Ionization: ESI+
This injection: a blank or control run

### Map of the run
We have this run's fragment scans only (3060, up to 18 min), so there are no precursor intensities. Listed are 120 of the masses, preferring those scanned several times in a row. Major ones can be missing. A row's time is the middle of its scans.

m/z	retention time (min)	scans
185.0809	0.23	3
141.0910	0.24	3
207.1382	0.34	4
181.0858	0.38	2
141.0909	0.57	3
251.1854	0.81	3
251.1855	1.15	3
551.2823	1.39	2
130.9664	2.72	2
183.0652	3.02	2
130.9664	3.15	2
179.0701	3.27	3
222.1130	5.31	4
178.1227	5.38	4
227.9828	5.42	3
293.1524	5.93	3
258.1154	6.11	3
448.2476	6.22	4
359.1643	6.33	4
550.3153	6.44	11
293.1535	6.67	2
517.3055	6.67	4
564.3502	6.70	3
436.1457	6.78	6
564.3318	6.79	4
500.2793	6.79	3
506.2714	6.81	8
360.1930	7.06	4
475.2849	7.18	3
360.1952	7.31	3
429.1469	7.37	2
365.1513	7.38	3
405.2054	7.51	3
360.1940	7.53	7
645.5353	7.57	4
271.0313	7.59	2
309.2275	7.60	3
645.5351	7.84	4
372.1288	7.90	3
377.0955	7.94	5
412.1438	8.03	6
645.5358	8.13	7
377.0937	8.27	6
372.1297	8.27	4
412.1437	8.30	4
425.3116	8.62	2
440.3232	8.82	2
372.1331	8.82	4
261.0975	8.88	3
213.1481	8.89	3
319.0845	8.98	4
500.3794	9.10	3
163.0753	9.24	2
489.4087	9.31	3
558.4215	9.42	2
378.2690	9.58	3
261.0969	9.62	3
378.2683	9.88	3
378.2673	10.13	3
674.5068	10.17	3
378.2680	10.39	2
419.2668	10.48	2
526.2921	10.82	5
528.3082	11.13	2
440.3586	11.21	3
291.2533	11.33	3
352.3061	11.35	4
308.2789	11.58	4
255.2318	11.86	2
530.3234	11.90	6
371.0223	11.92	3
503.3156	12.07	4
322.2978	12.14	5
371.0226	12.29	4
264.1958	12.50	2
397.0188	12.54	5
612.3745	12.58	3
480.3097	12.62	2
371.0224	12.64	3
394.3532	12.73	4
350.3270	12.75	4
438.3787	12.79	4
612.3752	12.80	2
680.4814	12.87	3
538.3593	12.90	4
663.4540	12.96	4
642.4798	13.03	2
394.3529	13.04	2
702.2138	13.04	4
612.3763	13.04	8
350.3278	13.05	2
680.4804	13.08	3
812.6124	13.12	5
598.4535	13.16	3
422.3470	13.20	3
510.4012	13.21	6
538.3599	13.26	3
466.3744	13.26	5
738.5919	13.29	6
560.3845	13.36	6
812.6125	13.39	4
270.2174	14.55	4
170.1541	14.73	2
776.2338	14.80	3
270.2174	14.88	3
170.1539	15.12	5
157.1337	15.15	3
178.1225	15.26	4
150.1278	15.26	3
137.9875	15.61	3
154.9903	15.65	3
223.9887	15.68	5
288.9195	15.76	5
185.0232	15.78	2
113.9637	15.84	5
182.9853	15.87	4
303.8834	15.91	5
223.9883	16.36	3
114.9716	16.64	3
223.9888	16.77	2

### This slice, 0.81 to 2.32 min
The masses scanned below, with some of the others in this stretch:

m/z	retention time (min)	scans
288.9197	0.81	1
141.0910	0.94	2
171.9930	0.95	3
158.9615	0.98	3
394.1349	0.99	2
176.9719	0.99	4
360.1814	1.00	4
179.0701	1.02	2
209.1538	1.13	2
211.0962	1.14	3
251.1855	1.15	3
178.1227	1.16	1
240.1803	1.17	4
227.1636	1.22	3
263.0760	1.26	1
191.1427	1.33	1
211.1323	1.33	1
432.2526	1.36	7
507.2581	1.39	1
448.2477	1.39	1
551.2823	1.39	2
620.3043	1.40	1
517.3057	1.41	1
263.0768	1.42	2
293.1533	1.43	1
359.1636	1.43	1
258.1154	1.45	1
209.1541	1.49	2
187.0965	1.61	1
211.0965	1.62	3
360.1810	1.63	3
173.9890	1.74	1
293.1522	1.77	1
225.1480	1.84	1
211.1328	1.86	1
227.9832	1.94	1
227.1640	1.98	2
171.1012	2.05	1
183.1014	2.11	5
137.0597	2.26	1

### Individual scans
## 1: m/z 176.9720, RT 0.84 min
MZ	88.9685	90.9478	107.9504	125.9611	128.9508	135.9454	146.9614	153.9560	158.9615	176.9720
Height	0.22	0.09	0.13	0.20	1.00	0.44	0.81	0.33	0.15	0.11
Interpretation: Reads as inorganic or metal-containing ion. Confidence 0.80.

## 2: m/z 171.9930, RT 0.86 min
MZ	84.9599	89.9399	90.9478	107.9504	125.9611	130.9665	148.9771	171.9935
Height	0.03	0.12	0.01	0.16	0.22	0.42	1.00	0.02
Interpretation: Reads as inorganic or metal-containing ion. Confidence 0.80.

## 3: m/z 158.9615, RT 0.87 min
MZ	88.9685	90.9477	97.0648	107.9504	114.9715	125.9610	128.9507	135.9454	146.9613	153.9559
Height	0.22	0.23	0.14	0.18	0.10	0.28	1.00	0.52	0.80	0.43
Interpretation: Reads as salt cluster ion. Confidence 0.80.

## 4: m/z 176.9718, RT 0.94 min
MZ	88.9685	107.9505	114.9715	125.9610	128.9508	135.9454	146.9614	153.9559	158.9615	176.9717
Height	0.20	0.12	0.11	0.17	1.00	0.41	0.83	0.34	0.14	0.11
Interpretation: Reads as inorganic or metal-containing ion. Confidence 0.80.

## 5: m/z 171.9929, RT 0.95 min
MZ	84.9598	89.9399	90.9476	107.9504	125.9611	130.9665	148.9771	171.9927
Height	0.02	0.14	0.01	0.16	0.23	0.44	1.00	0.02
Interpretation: Reads as inorganic or metal-containing ion. Confidence 0.80.

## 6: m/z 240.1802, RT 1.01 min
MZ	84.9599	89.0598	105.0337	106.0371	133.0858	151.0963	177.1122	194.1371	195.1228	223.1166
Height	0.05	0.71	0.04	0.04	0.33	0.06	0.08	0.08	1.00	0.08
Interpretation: [M+NH4]+ of C10H22O5, probably 3,6,9,12-Tetraoxatetradecan-1-ol, CCOCCOCCOCCOCCO. Confidence 0.72. Likely class: Organooxygen compounds.
Annotated peaks:
  195.1228 = C8H19O5+ (loss of C2H7N)
  194.1371 = C8H20NO4+ (loss of C2H6O)
  177.1122 = C8H17O4+
  151.0963 = C6H15O4+ (loss of C4H11NO)
  89.0598 = C4H9O2+
Candidates for C10H22O5 [M+NH4]+, with the chance of each:
  0.72 3,6,9,12-Tetraoxatetradecan-1-ol, CCOCCOCCOCCOCCO
  0.28 not listed

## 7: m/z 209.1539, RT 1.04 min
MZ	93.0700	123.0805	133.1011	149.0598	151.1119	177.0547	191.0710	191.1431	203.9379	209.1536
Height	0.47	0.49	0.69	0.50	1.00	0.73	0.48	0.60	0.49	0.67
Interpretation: Composition C13H21O2+; not identified further. Confidence 1.00.
Annotated peaks:
  209.1536 = C13H21O2+ precursor
  191.1431 = C13H19O+ (loss of H2O)
  151.1119 = C10H15O+ (loss of C3H6O)
  133.1011 = C10H13+ (loss of C3H8O2)
  123.0805 = C8H11O+ (loss of C5H10O)
  93.0700 = C7H9+

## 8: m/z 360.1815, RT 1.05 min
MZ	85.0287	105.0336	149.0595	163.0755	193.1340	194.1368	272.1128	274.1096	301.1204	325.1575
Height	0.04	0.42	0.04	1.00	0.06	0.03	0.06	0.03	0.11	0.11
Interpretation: Composition C20H26NO5+; not identified further. Confidence 0.90.
Annotated peaks:
  163.0755 = C10H11O2+
  149.0595 = C9H9O2+
  105.0336 = C7H5O+
  85.0287 = C4H5O2+

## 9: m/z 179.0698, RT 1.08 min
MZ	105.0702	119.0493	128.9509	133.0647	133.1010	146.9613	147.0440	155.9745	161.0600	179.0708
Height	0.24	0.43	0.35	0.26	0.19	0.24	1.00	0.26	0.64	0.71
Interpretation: [M+H]+ of C10H10O3. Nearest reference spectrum Coniferyl aldehyde, COc1cc(C=CC=O)ccc1O; the fit is partial, so an isomer is as likely. Compound class: Phenols.
Annotated peaks:
  179.0708 = C10H11O3+ precursor
  161.0600 = C10H9O2+ (loss of H2O)
  147.0440 = C9H7O2+ (loss of CH4O)
  133.0647 = C9H9O+ (loss of CH2O2)
  119.0493 = C8H7O+ (loss of C2H4O2)
  105.0702 = C8H9+ (loss of C2H2O3)

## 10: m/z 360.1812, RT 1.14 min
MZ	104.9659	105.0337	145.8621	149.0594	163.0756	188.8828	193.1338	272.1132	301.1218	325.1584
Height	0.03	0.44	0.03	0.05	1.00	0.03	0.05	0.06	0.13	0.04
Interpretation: Composition C20H26NO5+; not identified further. Confidence 0.96.
Annotated peaks:
  163.0756 = C10H11O2+
  149.0594 = C9H9O2+
  105.0337 = C7H5O+

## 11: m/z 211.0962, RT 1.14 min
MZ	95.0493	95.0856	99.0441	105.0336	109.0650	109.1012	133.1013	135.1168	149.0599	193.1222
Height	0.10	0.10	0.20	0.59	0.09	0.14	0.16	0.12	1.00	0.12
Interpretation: [M+H]+ of C11H14O4; a weak lead is 2-(2-Hydroxyethoxy)ethyl benzoate, O=C(OCCOCCO)c1ccccc1 or something close to it. Confidence 0.52.
Annotated peaks:
  149.0599 = C9H9O2+ (loss of C2H6O2)
  133.1013 = C10H13+ (loss of CH2O4)
  109.1012 = C8H13+
  109.0650 = C7H9O+
  105.0336 = C7H5O+
  99.0441 = C5H7O2+
  95.0856 = C7H11+
  95.0493 = C6H7O+
Candidates for C11H14O4 [M+H]+, with the chance of each:
  0.46 2-(2-Hydroxyethoxy)ethyl benzoate, O=C(OCCOCCO)c1ccccc1
  0.54 not listed

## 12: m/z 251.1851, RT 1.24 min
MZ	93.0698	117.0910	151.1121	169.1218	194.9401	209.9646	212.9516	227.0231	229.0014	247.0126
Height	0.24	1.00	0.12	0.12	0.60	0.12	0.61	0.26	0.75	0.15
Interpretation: C12H27O5+; most likely C12H26O5 as [M+H]+. No structure assigned.

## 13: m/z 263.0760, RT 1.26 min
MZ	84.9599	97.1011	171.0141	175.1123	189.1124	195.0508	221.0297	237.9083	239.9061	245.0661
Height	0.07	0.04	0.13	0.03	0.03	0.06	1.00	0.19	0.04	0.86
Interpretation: Losses from the precursor: H2O to 245.0661, C3H6 to 221.0297. Tentative formulas, best first: C10H15O8+, score 0.93. If right, neutral C10H14O8, [M+H]+. If C10H15O8+: assigned ions: 245.0661 C10H13O7+, 221.0297 C7H9O8+, 195.0508 C6H11O7+.

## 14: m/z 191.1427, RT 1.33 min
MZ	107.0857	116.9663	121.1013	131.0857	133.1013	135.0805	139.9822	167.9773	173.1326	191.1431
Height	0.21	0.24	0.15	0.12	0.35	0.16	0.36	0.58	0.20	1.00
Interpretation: Composition C13H19O+; not identified further. Confidence 1.00.
Annotated peaks:
  191.1431 = C13H19O+ precursor
  173.1326 = C13H17+ (loss of H2O)
  135.0805 = C9H11O+ (loss of C4H8)
  133.1013 = C10H13+ (loss of C3H6O)
  131.0857 = C10H11+ (loss of C3H8O)
  121.1013 = C9H13+ (loss of C4H6O)
  107.0857 = C8H11+ (loss of C5H8O)

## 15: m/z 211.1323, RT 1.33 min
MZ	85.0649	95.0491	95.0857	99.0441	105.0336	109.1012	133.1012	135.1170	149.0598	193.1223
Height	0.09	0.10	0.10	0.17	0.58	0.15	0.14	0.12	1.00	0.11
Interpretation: Composition C12H19O3+; not identified further. Confidence 0.92.
Annotated peaks:
  193.1223 = C12H17O2+ (loss of H2O)
  149.0598 = C9H9O2+
  135.1170 = C10H15+ (loss of C2H4O3)
  133.1012 = C10H13+ (loss of C2H6O3)
  109.1012 = C8H13+
  105.0336 = C7H5O+
  99.0441 = C5H7O2+
  95.0857 = C7H11+
  95.0491 = C6H7O+
  85.0649 = C5H9O+

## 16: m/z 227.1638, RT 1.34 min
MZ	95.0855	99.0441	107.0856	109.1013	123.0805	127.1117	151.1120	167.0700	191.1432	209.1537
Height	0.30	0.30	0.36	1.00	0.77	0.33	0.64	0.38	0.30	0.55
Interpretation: Composition C13H23O3+; not identified further. Confidence 1.00.
Annotated peaks:
  209.1537 = C13H21O2+ (loss of H2O)
  191.1432 = C13H19O+ (loss of 2 H2O)
  151.1120 = C10H15O+ (loss of C3H8O2)
  127.1117 = C8H15O+
  123.0805 = C8H11O+
  109.1013 = C8H13+
  107.0856 = C8H11+
  99.0441 = C5H7O2+
  95.0855 = C7H11+

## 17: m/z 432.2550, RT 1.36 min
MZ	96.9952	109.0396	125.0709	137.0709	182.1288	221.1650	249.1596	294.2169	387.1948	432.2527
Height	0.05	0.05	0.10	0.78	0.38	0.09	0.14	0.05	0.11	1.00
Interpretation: Losses from the precursor: C2H7N to 387.1948.

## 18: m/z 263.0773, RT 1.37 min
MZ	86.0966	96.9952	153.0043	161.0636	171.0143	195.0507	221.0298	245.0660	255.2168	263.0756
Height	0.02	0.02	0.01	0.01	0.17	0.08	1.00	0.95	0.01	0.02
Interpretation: Level 4: C10H15O8+.
Annotated peaks:
  263.0756 = C10H15O8+ precursor
  245.0660 = C10H13O7+ (loss of H2O)
  221.0298 = C7H9O8+ (loss of C3H6)
  195.0507 = C6H11O7+ (loss of C4H4O)

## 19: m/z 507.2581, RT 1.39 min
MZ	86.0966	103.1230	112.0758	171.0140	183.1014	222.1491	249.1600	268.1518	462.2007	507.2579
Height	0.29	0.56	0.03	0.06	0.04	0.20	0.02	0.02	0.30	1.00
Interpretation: Ion formula probably C28H35N4O5+. Confidence 0.51.
Annotated peaks:
  507.2579 = C28H35N4O5+ precursor
  462.2007 = C26H28N3O5+ (loss of C2H7N)
  249.1600 = C14H21N2O2+
  222.1491 = C13H20NO2+
  183.1014 = C10H15O3+
  171.0140 = C4H3N4O4+
  112.0758 = C6H10NO+
  103.1230 = C5H15N2+
  86.0966 = C5H12N+
Candidates for C28H34N4O5 [M+H]+, with the chance of each:
  0.13 CN(C)CCCNC(=O)C1C(C(=O)O)C2Cn3c(ccc(-c4ccccc4)c3=O)C1N2C(=O)CC1CC1 (in silico)
  0.87 not listed

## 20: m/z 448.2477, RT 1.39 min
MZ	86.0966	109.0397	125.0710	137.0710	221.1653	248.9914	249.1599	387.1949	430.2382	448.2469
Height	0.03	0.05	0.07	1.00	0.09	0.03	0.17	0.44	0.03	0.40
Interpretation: Tentative formulas, best first: C20H38N3O6S+, score 0.28.

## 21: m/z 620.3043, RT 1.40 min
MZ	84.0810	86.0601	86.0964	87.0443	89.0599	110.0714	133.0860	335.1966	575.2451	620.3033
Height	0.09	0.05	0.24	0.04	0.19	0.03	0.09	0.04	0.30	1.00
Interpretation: Losses from the precursor: C2H7N to 575.2451. Low-mass fragments fit 89.0599 C4H9O2+, 87.0443 C4H7O2+, 86.0964 C5H12N+, 86.0601 C4H8NO+, 84.0810 C5H10N+. Possible markers: 89.0599 (polyethylene glycol unit), 86.0964 (leucine or isoleucine immonium), 84.0810 (lysine or pipecolate immonium). Tentative formulas, best first: C32H46NO11+, score 0.13.

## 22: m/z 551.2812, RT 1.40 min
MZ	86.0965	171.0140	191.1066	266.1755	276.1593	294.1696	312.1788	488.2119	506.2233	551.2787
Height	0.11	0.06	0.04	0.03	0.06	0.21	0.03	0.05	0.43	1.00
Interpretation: Losses from the precursor: C2H7N to 506.2233. Low-mass fragments fit 86.0965 C5H12N+. Possible markers: 86.0965 (leucine or isoleucine immonium).

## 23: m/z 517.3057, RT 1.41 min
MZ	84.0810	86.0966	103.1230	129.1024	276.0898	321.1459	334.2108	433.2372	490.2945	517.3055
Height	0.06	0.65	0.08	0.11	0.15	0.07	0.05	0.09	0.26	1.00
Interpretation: Losses from the precursor: HCN to 490.2945. Low-mass fragments fit 103.1230 C5H15N2+, 86.0966 C5H12N+, 84.0810 C5H10N+. Possible markers: 86.0966 (leucine or isoleucine immonium). Tentative formulas, best first: C32H41N2O4+, score 0.09.

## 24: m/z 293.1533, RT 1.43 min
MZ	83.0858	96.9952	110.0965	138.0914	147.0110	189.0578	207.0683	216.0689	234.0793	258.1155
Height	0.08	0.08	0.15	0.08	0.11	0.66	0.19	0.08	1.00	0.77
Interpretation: Ion formula probably C12H25N2O4S+. Confidence 0.65.
Annotated peaks:
  258.1155 = C12H20NO3S+ (loss of H2O + NH3)
  234.0793 = C9H16NO4S+ (loss of C3H9N)
  216.0689 = C9H14NO3S+
  207.0683 = C8H15O4S+ (loss of C4H10N2)
  189.0578 = C8H13O3S+
  147.0110 = C5H7O3S+
  138.0914 = C8H12NO+
  110.0965 = C7H12N+
  96.9952 = CH5O3S+
  83.0858 = C6H11+

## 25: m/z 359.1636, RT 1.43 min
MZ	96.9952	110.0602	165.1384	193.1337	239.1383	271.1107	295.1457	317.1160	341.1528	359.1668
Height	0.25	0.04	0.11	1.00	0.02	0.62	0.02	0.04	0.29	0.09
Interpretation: Losses from the precursor: H2O to 341.1528. Tentative formulas, best first: C16H27N2O5S+, score 0.58. If right, neutral C16H26N2O5S, [M+H]+. If C16H27N2O5S+: fragment formulas: 341.1528 C16H25N2O4S+, 317.1160 C13H21N2O5S+, 271.1107 C12H19N2O3S+, 193.1337 C11H17N2O+, 165.1384 C10H17N2+, 110.0602 C6H8NO+, 96.9952 CH5O3S+.

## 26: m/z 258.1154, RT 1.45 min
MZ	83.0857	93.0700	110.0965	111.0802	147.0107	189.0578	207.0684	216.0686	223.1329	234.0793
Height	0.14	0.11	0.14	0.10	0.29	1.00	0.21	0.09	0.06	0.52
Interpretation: Low-mass fragments fit 93.0700 C7H9+, 83.0857 C6H11+.

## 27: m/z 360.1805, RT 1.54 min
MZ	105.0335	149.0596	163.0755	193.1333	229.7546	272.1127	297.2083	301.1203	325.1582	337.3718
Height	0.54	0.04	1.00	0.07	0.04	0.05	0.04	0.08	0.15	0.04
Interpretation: Composition C20H26NO5+; not identified further. Confidence 0.95.
Annotated peaks:
  163.0755 = C10H11O2+
  105.0335 = C7H5O+

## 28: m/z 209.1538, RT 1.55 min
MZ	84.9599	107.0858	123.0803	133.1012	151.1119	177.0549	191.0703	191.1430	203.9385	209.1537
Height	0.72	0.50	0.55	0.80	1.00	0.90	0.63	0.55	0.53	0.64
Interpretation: C13H21O2+; most likely C13H20O2 as [M+H]+. No structure assigned. Confidence 0.76.
Annotated peaks:
  209.1537 = C13H21O2+ precursor
  191.1430 = C13H19O+ (loss of H2O)
  151.1119 = C10H15O+ (loss of C3H6O)
  133.1012 = C10H13+ (loss of C3H8O2)
  123.0803 = C8H11O+ (loss of C5H10O)
  107.0858 = C8H11+
Candidates for C13H20O2 [M+H]+, with the chance of each:
  0.05 CC(=O)C=CC12OC1(C)CCCC2(C)C
  0.05 CC(=O)C=CC1C(C)=CC(O)CC1(C)C
  0.90 not listed

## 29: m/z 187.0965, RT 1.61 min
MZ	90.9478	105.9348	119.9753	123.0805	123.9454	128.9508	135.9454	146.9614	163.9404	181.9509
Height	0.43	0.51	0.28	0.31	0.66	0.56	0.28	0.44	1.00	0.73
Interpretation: Reads as inorganic or metal-containing ion. Confidence 0.80.

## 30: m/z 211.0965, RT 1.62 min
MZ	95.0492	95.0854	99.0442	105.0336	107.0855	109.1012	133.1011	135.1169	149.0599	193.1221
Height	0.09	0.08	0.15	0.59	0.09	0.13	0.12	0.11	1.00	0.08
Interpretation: Composition C11H15O4+; not identified further. Confidence 1.00.
Annotated peaks:
  149.0599 = C9H9O2+ (loss of C2H6O2)
  133.1011 = C10H13+ (loss of CH2O4)
  109.1012 = C8H13+
  107.0855 = C8H11+
  105.0336 = C7H5O+
  99.0442 = C5H7O2+
  95.0854 = C7H11+
  95.0492 = C6H7O+

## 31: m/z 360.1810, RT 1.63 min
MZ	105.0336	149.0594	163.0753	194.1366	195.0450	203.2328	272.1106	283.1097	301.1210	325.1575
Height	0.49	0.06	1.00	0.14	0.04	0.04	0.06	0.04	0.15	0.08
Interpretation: Composition C20H26NO5+; not identified further. Confidence 0.95.
Annotated peaks:
  163.0753 = C10H11O2+
  149.0594 = C9H9O2+
  105.0336 = C7H5O+

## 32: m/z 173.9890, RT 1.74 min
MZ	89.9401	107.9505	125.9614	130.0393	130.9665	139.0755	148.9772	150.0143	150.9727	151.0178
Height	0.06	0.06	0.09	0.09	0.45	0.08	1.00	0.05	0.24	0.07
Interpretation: Reads as inorganic or metal-containing ion. Confidence 0.80.

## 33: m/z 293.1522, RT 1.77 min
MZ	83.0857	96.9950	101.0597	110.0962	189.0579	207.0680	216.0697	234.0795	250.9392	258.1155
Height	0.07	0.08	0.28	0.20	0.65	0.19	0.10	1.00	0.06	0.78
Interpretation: Ion formula probably C12H25N2O4S+. Confidence 0.65.
Annotated peaks:
  258.1155 = C12H20NO3S+ (loss of H2O + NH3)
  234.0795 = C9H16NO4S+ (loss of C3H9N)
  216.0697 = C9H14NO3S+
  207.0680 = C8H15O4S+ (loss of C4H10N2)
  189.0579 = C8H13O3S+
  110.0962 = C7H12N+
  101.0597 = C5H9O2+
  96.9950 = CH5O3S+
  83.0857 = C6H11+

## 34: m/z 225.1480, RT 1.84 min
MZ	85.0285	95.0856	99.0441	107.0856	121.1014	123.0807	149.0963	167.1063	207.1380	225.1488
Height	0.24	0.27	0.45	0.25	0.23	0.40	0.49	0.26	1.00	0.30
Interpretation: C13H21O3+; most likely C13H20O3 as [M+H]+. No structure assigned. Confidence 0.89.
Annotated peaks:
  225.1488 = C13H21O3+ precursor
  207.1380 = C13H19O2+ (loss of H2O)
  167.1063 = C10H15O2+ (loss of C3H6O)
  149.0963 = C10H13O+ (loss of C3H8O2)
  123.0807 = C8H11O+
  121.1014 = C9H13+
  107.0856 = C8H11+
  99.0441 = C5H7O2+
  95.0856 = C7H11+
  85.0285 = C4H5O2+

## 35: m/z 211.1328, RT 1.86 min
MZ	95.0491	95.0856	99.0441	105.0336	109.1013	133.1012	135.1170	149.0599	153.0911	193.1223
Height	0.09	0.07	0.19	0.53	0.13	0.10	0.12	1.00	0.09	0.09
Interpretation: Composition C12H19O3+; not identified further. Confidence 1.00.
Annotated peaks:
  193.1223 = C12H17O2+ (loss of H2O)
  153.0911 = C9H13O2+ (loss of C3H6O)
  149.0599 = C9H9O2+
  135.1170 = C10H15+ (loss of C2H4O3)
  133.1012 = C10H13+ (loss of C2H6O3)
  109.1013 = C8H13+
  105.0336 = C7H5O+
  99.0441 = C5H7O2+
  95.0856 = C7H11+
  95.0491 = C6H7O+

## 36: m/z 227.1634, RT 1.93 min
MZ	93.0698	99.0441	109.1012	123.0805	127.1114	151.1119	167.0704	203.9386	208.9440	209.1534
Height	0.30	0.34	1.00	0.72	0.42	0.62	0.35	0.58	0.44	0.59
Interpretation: C13H23O3+; most likely C13H22O3 as [M+H]+. No structure assigned. Confidence 0.86.
Annotated peaks:
  209.1534 = C13H21O2+ (loss of H2O)
  151.1119 = C10H15O+ (loss of C3H8O2)
  127.1114 = C8H15O+
  123.0805 = C8H11O+
  109.1012 = C8H13+
  99.0441 = C5H7O2+
  93.0698 = C7H9+

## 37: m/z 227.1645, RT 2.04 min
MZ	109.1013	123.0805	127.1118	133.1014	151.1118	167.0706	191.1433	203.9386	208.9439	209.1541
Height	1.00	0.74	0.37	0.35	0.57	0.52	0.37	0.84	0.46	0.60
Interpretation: C13H23O3+; most likely C13H22O3 as [M+H]+. No structure assigned. Confidence 0.92.
Annotated peaks:
  209.1541 = C13H21O2+ (loss of H2O)
  191.1433 = C13H19O+ (loss of 2 H2O)
  151.1118 = C10H15O+ (loss of C3H8O2)
  133.1014 = C10H13+
  127.1118 = C8H15O+
  123.0805 = C8H11O+
  109.1013 = C8H13+

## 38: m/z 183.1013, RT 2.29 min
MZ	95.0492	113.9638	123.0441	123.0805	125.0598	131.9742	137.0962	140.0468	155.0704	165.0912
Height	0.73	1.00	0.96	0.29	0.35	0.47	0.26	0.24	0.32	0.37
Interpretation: C10H15O3+; most likely C10H14O3 as [M+H]+. No structure assigned. Confidence 0.78.
Annotated peaks:
  165.0912 = C10H13O2+ (loss of H2O)
  155.0704 = C8H11O3+ (loss of C2H4)
  137.0962 = C9H13O+ (loss of CH2O2)
  125.0598 = C7H9O2+ (loss of C3H6O)
  123.0805 = C8H11O+ (loss of C2H4O2)
  123.0441 = C7H7O2+ (loss of C3H8O)
  95.0492 = C6H7O+ (loss of C4H8O2)
Candidates for C10H14O3 [M+H]+, with the chance of each:
  0.06 Ramulosin, CC1CC2CCCC(O)=C2C(=O)O1
  0.05 Xylariolide F, Cc1oc(=O)ccc1CCC(C)O
  0.89 not listed

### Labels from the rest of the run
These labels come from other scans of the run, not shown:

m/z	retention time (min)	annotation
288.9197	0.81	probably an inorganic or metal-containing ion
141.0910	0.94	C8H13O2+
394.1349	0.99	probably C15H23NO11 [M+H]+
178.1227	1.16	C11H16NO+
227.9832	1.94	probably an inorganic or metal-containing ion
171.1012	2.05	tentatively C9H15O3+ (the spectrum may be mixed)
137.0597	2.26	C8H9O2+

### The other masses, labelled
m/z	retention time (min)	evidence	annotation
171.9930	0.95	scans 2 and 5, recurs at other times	probably an inorganic or metal-containing ion (perhaps background, or a peak's tail)
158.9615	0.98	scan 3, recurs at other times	probably a salt cluster ion (perhaps background, or a peak's tail)
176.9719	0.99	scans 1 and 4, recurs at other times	probably an inorganic or metal-containing ion (perhaps background, or a peak's tail)
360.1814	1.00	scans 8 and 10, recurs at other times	C20H26NO5+ (perhaps background, or a peak's tail)
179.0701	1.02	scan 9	tentatively Coniferyl aldehyde or an isomer, C10H10O3 [M+H]+
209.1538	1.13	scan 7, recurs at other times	C13H21O2+ (perhaps background, or a peak's tail)
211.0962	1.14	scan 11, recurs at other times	tentatively 2-(2-Hydroxyethoxy)ethyl benzoate or an isomer, C11H14O4 [M+H]+, usually a lab contaminant (perhaps background, or a peak's tail)
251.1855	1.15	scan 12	probably C12H26O5 [M+H]+
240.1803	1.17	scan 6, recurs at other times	likely 3,6,9,12-Tetraoxatetradecan-1-ol, C10H22O5 [M+NH4]+, usually a lab contaminant (perhaps background, or a peak's tail)
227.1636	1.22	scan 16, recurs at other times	C13H23O3+ (perhaps background, or a peak's tail)
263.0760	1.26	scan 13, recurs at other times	no label (perhaps background, or a peak's tail)
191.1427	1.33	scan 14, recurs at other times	C13H19O+ (perhaps background, or a peak's tail)
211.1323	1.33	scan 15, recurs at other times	C12H19O3+ (perhaps background, or a peak's tail)
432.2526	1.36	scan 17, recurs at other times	no label (perhaps background, or a peak's tail)
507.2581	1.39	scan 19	tentatively C28H35N4O5+
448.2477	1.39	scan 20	no label
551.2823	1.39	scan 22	no label
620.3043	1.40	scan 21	no label
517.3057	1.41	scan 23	no label
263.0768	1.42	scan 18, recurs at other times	C10H15O8+ (perhaps background, or a peak's tail)
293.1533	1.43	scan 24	tentatively C12H25N2O4S+
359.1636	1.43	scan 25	no label
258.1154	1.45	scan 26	no label
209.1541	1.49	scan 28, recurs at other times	probably C13H20O2 [M+H]+ (perhaps background, or a peak's tail)
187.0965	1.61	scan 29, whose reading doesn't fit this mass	no label
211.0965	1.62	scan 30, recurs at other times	C11H15O4+ (perhaps background, or a peak's tail)
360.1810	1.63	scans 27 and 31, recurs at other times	C20H26NO5+ (perhaps background, or a peak's tail)
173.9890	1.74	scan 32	probably an inorganic or metal-containing ion
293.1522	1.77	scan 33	tentatively C12H25N2O4S+
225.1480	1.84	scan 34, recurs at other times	probably C13H20O3 [M+H]+ (perhaps background, or a peak's tail)
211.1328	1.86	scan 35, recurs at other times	C12H19O3+ (perhaps background, or a peak's tail)
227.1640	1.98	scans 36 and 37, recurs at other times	probably C13H22O3 [M+H]+ (perhaps background, or a peak's tail)
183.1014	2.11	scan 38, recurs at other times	probably C10H14O3 [M+H]+ (perhaps background, or a peak's tail)